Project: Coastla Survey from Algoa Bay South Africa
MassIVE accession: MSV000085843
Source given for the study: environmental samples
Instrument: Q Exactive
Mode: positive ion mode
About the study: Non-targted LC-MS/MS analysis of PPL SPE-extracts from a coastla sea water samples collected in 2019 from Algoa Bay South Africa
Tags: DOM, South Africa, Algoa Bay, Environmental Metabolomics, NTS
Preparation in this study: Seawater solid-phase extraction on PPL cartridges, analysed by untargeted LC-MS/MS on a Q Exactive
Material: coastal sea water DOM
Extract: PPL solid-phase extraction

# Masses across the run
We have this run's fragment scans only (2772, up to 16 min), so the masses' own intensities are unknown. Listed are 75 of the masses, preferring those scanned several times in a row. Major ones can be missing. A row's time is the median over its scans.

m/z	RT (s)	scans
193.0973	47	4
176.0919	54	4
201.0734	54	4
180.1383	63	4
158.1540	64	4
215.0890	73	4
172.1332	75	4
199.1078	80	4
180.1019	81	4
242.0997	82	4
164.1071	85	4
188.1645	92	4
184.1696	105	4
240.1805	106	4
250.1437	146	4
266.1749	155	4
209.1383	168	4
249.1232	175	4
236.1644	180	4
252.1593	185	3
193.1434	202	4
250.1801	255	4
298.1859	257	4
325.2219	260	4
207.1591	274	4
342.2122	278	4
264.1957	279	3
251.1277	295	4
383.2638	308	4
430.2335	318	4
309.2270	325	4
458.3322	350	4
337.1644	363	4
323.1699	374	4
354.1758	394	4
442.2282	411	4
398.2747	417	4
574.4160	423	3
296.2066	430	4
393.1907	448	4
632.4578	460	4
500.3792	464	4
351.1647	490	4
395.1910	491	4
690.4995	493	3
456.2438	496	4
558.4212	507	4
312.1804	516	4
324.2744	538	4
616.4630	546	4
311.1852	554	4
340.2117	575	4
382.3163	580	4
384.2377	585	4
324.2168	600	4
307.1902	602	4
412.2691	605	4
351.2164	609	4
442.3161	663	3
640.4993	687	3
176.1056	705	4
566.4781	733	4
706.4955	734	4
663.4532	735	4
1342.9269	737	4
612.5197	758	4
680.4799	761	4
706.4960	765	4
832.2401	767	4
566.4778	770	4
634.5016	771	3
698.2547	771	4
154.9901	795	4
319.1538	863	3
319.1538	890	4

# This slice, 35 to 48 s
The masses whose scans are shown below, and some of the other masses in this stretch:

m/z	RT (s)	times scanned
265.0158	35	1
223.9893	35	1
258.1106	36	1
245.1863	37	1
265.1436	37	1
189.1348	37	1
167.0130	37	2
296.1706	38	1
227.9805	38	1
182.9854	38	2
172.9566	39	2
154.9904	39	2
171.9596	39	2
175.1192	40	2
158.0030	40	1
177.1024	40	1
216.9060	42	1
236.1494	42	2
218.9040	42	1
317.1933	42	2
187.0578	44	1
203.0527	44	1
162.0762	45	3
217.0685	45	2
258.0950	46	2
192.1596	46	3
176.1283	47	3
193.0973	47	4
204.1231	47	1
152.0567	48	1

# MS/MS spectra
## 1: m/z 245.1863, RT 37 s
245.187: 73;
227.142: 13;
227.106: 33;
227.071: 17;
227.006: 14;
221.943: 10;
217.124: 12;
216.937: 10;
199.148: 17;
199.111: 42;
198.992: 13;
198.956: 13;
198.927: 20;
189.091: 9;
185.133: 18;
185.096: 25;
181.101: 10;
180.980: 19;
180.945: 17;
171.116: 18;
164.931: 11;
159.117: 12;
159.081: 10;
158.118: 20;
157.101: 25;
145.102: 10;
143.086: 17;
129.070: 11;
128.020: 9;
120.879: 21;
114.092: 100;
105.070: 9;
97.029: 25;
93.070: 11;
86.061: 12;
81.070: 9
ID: Small ions: 158.118 C8H16NO2+, 114.092 C6H12NO+.

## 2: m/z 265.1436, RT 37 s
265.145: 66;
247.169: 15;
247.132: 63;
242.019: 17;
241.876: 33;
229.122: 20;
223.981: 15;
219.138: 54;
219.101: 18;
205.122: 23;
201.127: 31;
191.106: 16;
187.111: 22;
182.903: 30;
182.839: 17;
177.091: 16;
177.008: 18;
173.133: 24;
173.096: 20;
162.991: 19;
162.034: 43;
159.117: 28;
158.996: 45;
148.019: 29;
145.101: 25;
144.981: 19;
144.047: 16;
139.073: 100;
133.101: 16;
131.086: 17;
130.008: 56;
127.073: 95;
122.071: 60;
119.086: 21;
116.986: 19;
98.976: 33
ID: Likely formula C15H20O4 ([M+H]+, ion C15H21O4+).

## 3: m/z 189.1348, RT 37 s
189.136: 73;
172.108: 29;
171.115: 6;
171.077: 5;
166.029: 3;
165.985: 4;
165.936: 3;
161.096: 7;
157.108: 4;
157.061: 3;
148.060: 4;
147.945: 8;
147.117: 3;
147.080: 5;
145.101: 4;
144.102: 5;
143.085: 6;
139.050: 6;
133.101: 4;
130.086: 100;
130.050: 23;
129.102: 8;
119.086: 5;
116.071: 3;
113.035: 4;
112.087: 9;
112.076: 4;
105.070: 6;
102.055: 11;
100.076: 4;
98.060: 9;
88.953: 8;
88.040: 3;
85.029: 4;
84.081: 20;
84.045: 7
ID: Likely formula C7H16N4O2 ([M+H]+, ion C7H17N4O2+). Estimated probability 0.90. Class: Carboxylic acids and derivatives.
Candidates for C7H16N4O2 [M+H]+, with the chance of each: Homoarginine, N=C(N)NCCCCC(N)C(=O)O (14%) | 5-(diaminomethylideneamino)-2-(methylamino)pentanoic acid, CNC(CCCN=C(N)N)C(=O)O (5%) | not listed (81%)

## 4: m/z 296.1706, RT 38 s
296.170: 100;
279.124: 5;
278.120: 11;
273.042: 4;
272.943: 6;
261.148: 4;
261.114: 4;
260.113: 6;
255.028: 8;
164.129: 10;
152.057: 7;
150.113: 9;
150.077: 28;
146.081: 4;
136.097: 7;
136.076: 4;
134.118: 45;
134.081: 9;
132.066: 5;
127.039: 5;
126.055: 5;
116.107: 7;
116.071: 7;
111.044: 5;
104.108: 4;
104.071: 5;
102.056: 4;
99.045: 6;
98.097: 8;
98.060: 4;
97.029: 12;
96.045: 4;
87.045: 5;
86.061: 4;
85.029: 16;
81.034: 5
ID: Precursor loses C5H8O4 to 164.129, C6H10O4 to 150.113, C6H10O5 to 134.118, C6H12O6 to 116.107. Small ions: 164.129 C7H18NO3+, 150.113 C6H16NO3+, 150.077 C6H8N5+, 134.118 C6H16NO2+, 134.081 C5H12NO3+.

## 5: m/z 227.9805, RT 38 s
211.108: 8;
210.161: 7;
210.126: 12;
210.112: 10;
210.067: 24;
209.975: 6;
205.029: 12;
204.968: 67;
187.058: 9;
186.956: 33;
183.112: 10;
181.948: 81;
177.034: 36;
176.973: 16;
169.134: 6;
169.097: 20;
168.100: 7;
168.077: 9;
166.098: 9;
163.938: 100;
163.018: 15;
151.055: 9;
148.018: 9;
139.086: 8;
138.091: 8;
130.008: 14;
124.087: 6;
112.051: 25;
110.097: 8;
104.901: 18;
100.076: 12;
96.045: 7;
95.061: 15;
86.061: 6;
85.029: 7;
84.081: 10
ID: Unassigned.

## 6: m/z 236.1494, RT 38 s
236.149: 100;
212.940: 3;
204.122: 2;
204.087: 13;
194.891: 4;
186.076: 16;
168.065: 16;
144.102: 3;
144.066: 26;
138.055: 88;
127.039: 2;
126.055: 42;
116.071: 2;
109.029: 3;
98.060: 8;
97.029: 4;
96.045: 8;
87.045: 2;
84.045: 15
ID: Not annotated.

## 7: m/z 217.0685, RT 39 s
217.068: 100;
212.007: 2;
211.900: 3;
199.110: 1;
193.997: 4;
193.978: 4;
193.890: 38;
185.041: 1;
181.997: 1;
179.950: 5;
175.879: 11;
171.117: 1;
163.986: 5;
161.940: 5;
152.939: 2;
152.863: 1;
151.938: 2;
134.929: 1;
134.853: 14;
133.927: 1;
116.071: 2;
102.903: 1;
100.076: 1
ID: Likely inorganic or metal-containing ion. This scan alone may not settle the call. Estimated probability 0.78.

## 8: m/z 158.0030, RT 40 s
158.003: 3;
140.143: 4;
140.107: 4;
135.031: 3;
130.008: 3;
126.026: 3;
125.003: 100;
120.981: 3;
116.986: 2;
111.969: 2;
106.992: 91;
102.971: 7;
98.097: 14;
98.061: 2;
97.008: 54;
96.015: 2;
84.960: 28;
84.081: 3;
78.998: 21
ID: Likely calcium adduct ion: CaC6H4N3+. Estimated probability 0.67.

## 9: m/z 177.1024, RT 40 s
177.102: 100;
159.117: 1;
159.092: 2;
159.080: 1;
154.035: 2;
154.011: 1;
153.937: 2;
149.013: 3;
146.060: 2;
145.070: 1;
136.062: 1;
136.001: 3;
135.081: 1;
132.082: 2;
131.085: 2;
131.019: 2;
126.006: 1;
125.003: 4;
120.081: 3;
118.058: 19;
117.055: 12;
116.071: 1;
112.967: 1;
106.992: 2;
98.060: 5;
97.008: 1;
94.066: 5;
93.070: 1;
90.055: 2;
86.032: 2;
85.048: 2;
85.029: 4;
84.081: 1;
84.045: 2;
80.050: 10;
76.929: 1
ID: Best ion formula, uncertain: C10H13N2O+. This scan alone may not settle the call.

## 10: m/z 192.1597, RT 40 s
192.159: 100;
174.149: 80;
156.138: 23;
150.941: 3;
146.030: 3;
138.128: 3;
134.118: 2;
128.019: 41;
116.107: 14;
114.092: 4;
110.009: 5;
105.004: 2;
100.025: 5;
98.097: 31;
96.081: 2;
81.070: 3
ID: Likely Triisopropanolamine, CC(O)CN(CC(C)O)CC(C)O (C9H21NO3, [M+H]+). Estimated probability 0.84. Class: Organonitrogen compounds.
Candidates for C9H21NO3 [M+H]+, with the chance of each: Triisopropanolamine, CC(O)CN(CC(C)O)CC(C)O (84%) | not listed (16%)

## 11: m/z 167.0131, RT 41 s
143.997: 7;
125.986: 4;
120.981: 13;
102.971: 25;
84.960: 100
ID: Likely inorganic or metal-containing ion. Estimated probability 0.80.

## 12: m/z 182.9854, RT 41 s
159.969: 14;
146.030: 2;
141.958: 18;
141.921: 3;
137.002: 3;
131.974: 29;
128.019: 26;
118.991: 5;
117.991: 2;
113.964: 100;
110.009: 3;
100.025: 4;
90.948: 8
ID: Likely inorganic or metal-containing ion. This scan alone may not settle the call. Estimated probability 0.78.

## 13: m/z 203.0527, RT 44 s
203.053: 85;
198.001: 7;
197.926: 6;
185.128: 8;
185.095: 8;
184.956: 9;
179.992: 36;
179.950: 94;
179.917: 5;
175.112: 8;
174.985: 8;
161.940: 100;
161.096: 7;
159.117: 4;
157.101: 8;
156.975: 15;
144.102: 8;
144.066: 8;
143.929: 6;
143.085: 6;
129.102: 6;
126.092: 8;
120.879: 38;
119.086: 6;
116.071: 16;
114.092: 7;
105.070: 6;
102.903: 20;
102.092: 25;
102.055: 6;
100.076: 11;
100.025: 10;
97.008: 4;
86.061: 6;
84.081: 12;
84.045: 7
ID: Small ions: 105.070 C8H9+.

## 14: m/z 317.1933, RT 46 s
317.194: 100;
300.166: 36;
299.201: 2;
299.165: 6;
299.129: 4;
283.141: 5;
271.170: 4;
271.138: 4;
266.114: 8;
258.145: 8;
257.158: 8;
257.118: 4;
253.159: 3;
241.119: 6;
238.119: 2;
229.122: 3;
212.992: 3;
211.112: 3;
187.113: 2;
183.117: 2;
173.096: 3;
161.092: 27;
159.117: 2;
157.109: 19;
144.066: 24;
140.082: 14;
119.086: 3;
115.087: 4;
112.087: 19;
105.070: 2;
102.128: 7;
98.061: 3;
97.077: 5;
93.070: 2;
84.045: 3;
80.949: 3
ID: Likely formula C12H24N6O4 ([M+H]+, ion C12H25N6O4+). Estimated probability 0.99. Class: Carboxylic acids and derivatives.

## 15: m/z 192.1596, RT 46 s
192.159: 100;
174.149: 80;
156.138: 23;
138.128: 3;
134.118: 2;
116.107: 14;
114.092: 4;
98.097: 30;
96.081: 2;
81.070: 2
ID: Putatively Triisopropanolamine (C9H21NO3, [M+H]+): C(C)(O)CN(CC(C)O)CC(C)O

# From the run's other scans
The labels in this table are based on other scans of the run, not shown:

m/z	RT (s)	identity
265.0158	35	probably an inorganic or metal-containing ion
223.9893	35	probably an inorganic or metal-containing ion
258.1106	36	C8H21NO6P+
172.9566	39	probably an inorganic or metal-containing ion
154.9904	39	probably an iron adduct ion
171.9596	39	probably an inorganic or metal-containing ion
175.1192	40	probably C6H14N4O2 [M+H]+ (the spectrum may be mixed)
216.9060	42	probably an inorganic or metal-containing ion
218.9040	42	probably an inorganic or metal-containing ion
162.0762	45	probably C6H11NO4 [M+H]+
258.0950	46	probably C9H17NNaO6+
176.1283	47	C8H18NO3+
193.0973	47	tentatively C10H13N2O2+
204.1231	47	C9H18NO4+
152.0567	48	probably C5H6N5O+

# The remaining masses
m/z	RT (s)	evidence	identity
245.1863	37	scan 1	not assigned
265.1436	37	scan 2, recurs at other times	probably C15H20O4 [M+H]+ (perhaps background, or a peak's tail)
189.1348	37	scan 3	probably C7H16N4O2 [M+H]+
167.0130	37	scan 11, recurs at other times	probably an inorganic or metal-containing ion (perhaps background, or a peak's tail)
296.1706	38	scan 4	not assigned
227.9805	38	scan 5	not assigned
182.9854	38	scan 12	probably an inorganic or metal-containing ion
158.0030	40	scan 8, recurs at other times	probably a calcium adduct ion (perhaps background, or a peak's tail)
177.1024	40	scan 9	tentatively C10H13N2O+
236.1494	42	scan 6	not assigned
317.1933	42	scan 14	probably C12H24N6O4 [M+H]+
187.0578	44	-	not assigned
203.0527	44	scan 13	not assigned
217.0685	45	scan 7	probably an inorganic or metal-containing ion
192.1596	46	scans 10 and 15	likely Triisopropanolamine, C9H21NO3 [M+H]+, usually a lab contaminant